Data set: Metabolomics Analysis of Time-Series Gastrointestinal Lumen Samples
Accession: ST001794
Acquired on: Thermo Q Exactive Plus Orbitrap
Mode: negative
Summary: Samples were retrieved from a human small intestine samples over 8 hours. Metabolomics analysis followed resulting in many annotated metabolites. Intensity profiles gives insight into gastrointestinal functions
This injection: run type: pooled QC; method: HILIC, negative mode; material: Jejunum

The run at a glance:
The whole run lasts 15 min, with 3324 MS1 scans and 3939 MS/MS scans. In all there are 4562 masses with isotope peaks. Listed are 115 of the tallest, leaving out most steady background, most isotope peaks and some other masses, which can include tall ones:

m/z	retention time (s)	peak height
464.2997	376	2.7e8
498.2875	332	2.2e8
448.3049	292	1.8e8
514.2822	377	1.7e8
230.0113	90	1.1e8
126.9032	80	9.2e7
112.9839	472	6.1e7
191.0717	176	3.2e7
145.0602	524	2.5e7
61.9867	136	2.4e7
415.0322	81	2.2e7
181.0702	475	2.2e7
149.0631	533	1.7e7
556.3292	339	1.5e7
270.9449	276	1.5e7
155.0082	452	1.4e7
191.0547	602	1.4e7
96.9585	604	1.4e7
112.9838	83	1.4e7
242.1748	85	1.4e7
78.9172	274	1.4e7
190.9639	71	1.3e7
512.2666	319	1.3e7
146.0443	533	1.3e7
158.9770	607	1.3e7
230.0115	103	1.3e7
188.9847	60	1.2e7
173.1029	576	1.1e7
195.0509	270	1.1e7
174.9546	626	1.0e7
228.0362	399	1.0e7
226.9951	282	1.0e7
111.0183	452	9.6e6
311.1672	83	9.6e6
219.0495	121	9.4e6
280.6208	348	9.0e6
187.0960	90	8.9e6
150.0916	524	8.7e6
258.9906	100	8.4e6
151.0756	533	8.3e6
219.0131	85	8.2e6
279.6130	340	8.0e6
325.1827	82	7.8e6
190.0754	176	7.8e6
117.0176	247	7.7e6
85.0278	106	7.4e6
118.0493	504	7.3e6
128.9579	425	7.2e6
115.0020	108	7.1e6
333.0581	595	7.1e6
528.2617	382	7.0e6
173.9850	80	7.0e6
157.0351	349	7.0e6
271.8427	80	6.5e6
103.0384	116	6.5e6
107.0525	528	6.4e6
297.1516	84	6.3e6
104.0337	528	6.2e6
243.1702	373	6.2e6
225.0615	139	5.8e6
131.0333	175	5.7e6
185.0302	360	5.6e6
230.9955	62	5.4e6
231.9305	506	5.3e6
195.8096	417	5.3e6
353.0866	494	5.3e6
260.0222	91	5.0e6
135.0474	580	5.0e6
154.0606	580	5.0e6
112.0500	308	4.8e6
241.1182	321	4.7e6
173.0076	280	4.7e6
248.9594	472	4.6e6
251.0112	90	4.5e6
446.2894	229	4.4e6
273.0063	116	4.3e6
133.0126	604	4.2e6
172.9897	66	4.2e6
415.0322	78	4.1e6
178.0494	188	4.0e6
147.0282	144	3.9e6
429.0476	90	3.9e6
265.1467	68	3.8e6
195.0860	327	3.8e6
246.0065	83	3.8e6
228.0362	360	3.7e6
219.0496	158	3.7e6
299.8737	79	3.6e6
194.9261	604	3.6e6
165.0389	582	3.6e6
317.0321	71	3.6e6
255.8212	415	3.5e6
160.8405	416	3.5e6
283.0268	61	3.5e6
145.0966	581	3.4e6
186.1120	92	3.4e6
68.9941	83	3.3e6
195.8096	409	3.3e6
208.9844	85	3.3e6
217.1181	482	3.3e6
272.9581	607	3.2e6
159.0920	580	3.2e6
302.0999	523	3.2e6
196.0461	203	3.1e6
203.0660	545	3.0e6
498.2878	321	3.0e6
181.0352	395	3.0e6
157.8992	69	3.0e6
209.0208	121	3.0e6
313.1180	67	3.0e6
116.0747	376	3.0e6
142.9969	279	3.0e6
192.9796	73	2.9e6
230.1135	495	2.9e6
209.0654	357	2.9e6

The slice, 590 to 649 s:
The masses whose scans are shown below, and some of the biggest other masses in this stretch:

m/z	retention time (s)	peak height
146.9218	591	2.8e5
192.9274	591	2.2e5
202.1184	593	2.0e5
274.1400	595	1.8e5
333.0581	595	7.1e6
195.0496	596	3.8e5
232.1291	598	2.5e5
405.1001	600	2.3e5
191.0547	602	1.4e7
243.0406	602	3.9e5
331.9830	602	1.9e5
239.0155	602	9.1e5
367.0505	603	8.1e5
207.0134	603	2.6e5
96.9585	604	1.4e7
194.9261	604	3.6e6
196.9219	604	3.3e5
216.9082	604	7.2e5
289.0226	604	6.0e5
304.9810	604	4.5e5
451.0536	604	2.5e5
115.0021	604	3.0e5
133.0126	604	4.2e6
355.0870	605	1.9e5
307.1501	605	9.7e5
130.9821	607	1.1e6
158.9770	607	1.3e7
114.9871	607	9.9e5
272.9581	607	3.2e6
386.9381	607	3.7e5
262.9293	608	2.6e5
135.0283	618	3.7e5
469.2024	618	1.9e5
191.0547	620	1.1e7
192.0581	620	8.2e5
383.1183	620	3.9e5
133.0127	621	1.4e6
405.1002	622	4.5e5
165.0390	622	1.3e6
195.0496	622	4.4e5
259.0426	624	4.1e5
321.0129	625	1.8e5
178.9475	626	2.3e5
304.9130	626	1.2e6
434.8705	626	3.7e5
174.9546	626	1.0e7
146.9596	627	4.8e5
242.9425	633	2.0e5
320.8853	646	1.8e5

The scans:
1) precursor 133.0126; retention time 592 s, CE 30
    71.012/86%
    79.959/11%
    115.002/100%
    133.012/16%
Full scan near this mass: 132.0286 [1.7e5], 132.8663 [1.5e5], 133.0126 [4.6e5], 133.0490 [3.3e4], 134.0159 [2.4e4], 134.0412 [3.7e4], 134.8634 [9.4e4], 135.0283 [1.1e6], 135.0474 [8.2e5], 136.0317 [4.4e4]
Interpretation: Tentative composition C4H5O5-. Confidence 0.77.
Annotated peaks:
- 71.012 C3H3O2- loss of CH2O3
- 115.002 C4H3O4- loss of H2O
- 133.012 C4H5O5- (precursor)

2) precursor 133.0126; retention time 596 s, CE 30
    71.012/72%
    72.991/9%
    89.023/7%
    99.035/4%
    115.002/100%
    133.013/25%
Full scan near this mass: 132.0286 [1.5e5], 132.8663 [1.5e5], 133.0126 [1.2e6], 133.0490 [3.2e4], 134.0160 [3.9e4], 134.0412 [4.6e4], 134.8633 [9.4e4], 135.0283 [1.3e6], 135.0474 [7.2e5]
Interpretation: [M-H]- of C4H6O5; probably Malic acid, O=C(O)CC(O)C(=O)O or a near isomer. Confidence 0.82.
Annotated peaks:
- 71.012 C3H3O2- loss of CH2O3
- 72.991 C2HO3- loss of C2H4O2
- 89.023 C3H5O3- loss of CO2
- 115.002 C4H3O4- loss of H2O
- 133.013 C4H5O5- (precursor)
Structure candidates for C4H6O5 [M-H]-, most likely first:
- Malic acid, O=C(O)CC(O)C(=O)O: 0.42
- 2,3-dihydroxy-4-oxobutanoic acid, O=CC(O)C(O)C(=O)O: 0.09
- 2,4,4-trihydroxybut-3-enoic acid, O=C(O)C(O)C=C(O)O: 0.08
- 3,4,4-trihydroxybut-2-enoic acid, O=C(O)C=C(O)C(O)O: 0.04
- other: 0.37

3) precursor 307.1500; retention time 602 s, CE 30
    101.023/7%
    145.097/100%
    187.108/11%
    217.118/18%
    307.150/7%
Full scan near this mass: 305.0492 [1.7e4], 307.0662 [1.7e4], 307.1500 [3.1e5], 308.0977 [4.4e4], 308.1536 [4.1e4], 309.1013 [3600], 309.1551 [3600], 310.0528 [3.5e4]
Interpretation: Likely fructosyl-lysine, NC(CCCCNCC(=O)C(O)C(O)C(O)CO)C(=O)O (C12H24N2O7, [M-H]-). Confidence 0.85. Likely class: Carboxylic acids and derivatives.
Annotated peaks:
- 101.023 C4H5O3-
- 145.097 C6H13N2O2- (*NCCCCC(N)C(=O)O)
- 187.108 C8H15N2O3- (*C(=O)CNCCCCC(N)C(=O)O)
- 217.118 C9H17N2O4- (*C(O)C(=O)CNCCCCC(N)C(=O)O)
- 307.150 C12H23N2O7- (precursor)
Structure candidates for C12H24N2O7 [M-H]-, most likely first:
- fructosyl-lysine, NC(CCCCNCC(=O)C(O)C(O)C(O)CO)C(=O)O: 0.85
- other: 0.15

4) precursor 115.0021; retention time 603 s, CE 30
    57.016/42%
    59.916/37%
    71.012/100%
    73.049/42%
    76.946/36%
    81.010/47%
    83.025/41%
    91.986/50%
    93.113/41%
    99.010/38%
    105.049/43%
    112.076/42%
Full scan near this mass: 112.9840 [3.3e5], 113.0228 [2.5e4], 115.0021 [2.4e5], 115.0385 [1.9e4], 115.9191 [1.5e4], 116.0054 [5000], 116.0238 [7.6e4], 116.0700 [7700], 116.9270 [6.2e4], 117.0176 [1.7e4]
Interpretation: Comes out with scan 2, whose fragments include this mass, so it may be a piece formed before the scan. Without that clue: Ion formula C4H3O4-; adduct and structure open. A better scan would help confirm this. Some main peaks are unassigned, so the spectrum may be mixed.

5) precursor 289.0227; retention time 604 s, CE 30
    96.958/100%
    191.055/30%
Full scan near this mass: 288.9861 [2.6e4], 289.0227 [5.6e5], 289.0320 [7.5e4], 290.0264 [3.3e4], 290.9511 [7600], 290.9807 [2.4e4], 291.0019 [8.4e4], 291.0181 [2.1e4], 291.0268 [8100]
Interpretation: Reads as inorganic or metal-containing ion. Confidence 0.65.

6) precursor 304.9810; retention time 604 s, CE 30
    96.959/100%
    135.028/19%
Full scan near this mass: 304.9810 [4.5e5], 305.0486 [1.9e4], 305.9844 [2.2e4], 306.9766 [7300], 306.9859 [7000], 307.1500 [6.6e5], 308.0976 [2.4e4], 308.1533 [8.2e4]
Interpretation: Reads as inorganic or metal-containing ion. A better scan would help confirm this. Confidence 0.78.

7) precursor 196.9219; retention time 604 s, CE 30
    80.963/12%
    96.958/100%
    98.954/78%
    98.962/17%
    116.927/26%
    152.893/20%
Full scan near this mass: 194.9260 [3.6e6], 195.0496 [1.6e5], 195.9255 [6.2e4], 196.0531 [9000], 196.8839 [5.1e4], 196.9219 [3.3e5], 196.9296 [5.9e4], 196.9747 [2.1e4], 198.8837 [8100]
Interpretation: Reads as inorganic or metal-containing ion. Confidence 0.80.

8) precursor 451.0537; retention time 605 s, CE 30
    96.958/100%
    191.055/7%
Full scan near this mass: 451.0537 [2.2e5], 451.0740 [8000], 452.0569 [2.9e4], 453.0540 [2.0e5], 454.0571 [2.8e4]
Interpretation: Reads as inorganic or metal-containing ion. Confidence 0.65.

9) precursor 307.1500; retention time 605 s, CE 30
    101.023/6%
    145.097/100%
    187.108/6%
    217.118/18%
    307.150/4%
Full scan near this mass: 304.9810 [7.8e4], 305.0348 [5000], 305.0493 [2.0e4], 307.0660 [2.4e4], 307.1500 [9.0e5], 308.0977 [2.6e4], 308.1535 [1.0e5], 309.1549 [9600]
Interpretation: Likely fructosyl-lysine, NC(CCCCNCC(=O)C(O)C(O)C(O)CO)C(=O)O (C12H24N2O7, [M-H]-). Confidence 0.85.
Annotated peaks:
- 101.023 C4H5O3-
- 145.097 C6H13N2O2- (*NCCCCC(N)C(=O)O)
- 187.108 C8H15N2O3- (*C(=O)CNCCCCC(N)C(=O)O)
- 217.118 C9H17N2O4- (*C(O)C(=O)CNCCCCC(N)C(=O)O)
- 307.150 C12H23N2O7- (precursor)
Structure candidates for C12H24N2O7 [M-H]-, most likely first:
- fructosyl-lysine, NC(CCCCNCC(=O)C(O)C(O)C(O)CO)C(=O)O: 0.85
- other: 0.15

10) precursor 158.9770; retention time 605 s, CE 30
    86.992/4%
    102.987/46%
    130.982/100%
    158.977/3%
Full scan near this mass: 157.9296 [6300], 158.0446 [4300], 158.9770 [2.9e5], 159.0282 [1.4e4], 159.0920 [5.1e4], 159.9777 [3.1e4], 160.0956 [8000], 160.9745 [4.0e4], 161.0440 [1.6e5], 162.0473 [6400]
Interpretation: Likely magnesium adduct ion: MgC3H3O6-. Confidence 0.86.

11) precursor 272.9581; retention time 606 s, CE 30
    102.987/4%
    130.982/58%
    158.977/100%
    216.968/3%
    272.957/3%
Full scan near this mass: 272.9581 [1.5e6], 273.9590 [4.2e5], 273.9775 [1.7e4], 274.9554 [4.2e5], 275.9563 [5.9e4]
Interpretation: Reads as inorganic or metal-containing ion. Confidence 0.80.

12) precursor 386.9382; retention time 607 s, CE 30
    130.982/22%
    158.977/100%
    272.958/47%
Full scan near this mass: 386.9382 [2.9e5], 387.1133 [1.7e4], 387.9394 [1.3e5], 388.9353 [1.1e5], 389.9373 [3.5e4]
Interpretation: Reads as inorganic or metal-containing ion. Confidence 0.80.

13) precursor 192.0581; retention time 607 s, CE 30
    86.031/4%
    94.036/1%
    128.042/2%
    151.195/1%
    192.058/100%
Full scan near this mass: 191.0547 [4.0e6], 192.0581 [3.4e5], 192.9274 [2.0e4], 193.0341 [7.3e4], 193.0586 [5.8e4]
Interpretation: Ion formula C7H11O6-; adduct and structure open. The selected precursor is its M+1 isotope peak.

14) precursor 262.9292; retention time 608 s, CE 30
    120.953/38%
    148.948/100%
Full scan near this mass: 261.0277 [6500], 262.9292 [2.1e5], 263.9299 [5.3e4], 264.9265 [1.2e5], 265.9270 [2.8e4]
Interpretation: Reads as inorganic or metal-containing ion. A better scan would help confirm this. Confidence 0.78.

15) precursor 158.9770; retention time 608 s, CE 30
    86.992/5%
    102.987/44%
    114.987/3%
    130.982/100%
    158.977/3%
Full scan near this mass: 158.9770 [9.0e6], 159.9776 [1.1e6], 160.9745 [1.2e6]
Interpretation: Likely magnesium adduct ion: MgC3H3O6-. Confidence 0.86.

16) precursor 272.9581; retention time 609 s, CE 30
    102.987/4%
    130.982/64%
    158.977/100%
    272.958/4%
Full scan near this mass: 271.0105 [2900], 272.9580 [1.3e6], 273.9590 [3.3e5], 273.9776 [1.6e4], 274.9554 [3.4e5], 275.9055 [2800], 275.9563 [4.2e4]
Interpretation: Reads as inorganic or metal-containing ion. Confidence 0.80.

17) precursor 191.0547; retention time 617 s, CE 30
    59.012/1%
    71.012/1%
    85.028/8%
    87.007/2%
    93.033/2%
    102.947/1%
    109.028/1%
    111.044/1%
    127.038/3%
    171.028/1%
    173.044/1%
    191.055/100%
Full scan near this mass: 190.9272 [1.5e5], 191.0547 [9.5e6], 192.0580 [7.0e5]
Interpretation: C7H12O6, seen as [M-H]-. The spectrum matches Quinic acid, O=C(O)C1(O)CC(O)C(O)C(O)C1 (MSI level 2).
Annotated peaks:
- 59.012 C2H3O2- acetate or sugar cross-ring ion
- 71.012 C3H3O2-
- 85.028 C4H5O2-
- 87.007 C3H3O3-
- 93.033 C6H5O-
- 109.028 C6H5O2-
- 111.044 C6H7O2- loss of CH4O4
- 127.038 C6H7O3- loss of CH2O2 + H2O
- 173.044 C7H9O5- loss of H2O
- 191.055 C7H11O6- (precursor)

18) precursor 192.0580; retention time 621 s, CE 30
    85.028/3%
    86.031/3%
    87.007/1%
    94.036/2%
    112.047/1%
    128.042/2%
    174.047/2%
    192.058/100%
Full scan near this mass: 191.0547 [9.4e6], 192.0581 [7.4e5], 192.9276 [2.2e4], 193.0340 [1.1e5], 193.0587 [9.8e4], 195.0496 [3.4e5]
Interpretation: Ion formula C7H11O6-; adduct and structure open. The selected precursor is its M+1 isotope peak.

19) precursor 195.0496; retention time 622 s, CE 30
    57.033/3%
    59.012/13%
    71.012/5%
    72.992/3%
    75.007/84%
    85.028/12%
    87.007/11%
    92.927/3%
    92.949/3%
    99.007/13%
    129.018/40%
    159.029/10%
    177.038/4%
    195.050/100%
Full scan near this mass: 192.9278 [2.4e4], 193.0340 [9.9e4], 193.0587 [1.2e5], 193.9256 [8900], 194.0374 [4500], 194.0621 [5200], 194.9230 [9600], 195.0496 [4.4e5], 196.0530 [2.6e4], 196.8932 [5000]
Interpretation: C6H12O7, [M-H]-: Gluconic acid or an isomer (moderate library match). O=C(O)C(O)C(O)C(O)C(O)CO. Belongs to Organic oxygen compounds / Organooxygen compounds.
Annotated peaks:
- 57.033 C3H5O-
- 59.012 C2H3O2-
- 71.012 C3H3O2-
- 72.992 C2HO3-
- 75.007 C2H3O3-
- 85.028 C4H5O2-
- 87.007 C3H3O3-
- 99.007 C4H3O3-
- 129.018 C5H5O4-
- 159.029 C6H7O5- loss of 2 H2O
- 177.038 C6H9O6- loss of H2O
- 195.050 C6H11O7- (precursor)

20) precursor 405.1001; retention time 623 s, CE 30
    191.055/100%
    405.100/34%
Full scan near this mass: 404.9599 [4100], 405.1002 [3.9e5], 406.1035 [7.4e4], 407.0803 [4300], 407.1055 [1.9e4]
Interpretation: Appears at about the same time as scan 17, and together they fit one molecule, C7H12O6, as [M-H]- there and [2M+Na-2H]- here. The ion is then C14H22NaO12-.
Annotated peaks:
- 191.055 C7H11O6-
- 405.100 C14H22NaO12- (precursor)

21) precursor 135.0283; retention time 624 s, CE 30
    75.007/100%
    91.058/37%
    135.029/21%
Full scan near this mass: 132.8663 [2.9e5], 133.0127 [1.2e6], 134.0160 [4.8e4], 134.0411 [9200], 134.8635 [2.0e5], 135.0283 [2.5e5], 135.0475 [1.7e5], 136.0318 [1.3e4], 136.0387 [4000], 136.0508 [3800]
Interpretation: Ion formula C4H7O5-; adduct and structure open. A better scan would help confirm this. Confidence 0.96. The spectrum may be mixed.
Annotated peaks:
- 75.007 C2H3O3- loss of C2H4O2
- 135.029 C4H7O5- (precursor)

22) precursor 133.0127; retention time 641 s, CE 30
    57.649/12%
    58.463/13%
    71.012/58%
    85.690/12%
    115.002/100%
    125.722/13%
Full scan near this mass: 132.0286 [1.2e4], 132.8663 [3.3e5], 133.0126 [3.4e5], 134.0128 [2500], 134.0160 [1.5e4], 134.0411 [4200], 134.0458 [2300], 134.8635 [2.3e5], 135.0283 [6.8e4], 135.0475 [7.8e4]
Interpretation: Ion formula C4H5O5-; adduct and structure open. Confidence 0.92.
Annotated peaks:
- 71.012 C3H3O2- loss of CH2O3
- 115.002 C4H3O4- loss of H2O

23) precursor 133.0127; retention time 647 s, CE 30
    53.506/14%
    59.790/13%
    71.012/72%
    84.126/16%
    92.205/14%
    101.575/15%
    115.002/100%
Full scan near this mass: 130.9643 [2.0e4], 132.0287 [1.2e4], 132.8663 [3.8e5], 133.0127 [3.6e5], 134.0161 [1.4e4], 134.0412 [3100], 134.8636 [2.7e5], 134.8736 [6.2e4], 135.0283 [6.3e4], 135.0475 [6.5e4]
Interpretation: Ion formula C4H5O5-; adduct and structure open. Confidence 0.92. The spectrum may be mixed.
Annotated peaks:
- 71.012 C3H3O2- loss of CH2O3
- 115.002 C4H3O4- loss of H2O

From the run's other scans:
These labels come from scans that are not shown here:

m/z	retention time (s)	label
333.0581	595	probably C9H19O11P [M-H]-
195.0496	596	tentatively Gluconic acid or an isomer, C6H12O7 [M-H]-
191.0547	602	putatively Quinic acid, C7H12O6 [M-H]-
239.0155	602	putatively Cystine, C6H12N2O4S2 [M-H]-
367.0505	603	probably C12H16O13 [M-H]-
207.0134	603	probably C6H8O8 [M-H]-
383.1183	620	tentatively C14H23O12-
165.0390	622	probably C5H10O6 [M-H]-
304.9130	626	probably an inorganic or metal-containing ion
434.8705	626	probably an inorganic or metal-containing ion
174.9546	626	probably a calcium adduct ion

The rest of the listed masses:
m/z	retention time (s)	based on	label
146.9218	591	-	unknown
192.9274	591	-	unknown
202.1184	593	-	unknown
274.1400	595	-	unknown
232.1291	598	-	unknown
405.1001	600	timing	probably [2M+Na-2H]- of the molecule that gives 191.0547 (putatively Quinic acid)
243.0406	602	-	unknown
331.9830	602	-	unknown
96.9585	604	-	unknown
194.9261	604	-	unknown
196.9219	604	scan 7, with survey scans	probably an isotope peak of 194.9261
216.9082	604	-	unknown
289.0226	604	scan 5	probably an inorganic or metal-containing ion
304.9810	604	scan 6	probably an inorganic or metal-containing ion
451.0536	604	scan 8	probably an inorganic or metal-containing ion
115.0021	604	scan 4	probably C4H3O4- (the spectrum may be mixed)
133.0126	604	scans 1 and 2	likely Malic acid or an isomer, C4H6O5 [M-H]-
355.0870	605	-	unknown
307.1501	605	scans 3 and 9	likely fructosyl-lysine, C12H24N2O7 [M-H]-
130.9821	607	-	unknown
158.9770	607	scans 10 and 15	probably a magnesium adduct ion
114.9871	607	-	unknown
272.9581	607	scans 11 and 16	probably an inorganic or metal-containing ion
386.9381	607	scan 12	probably an inorganic or metal-containing ion
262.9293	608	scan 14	probably an inorganic or metal-containing ion
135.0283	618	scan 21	probably C4H7O5- (the spectrum may be mixed)
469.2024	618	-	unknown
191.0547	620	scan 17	putatively Quinic acid, C7H12O6 [M-H]-
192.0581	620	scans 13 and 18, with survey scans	probably an isotope peak of 191.0547
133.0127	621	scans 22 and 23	C4H5O5-
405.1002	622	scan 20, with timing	probably [2M+Na-2H]- of the molecule that gives 191.0547 (putatively Quinic acid)
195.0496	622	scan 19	tentatively Gluconic acid or an isomer, C6H12O7 [M-H]-
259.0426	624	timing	probably [M-H+HCOONa]- of the molecule that gives 191.0547 (putatively Quinic acid)
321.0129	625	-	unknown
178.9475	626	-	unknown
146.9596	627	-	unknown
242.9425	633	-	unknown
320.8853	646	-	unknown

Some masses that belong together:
- At 602 s, 2 masses probably come from one molecule, putatively Quinic acid (C7H12O6): 191.0547 [M-H]- and 405.1001 [2M+Na-2H]-.
- At 620 s, 3 masses probably come from one molecule, putatively Quinic acid (C7H12O6): 191.0547 [M-H]-, 259.0426 [M-H+HCOONa]- and 405.1002 [2M+Na-2H]-.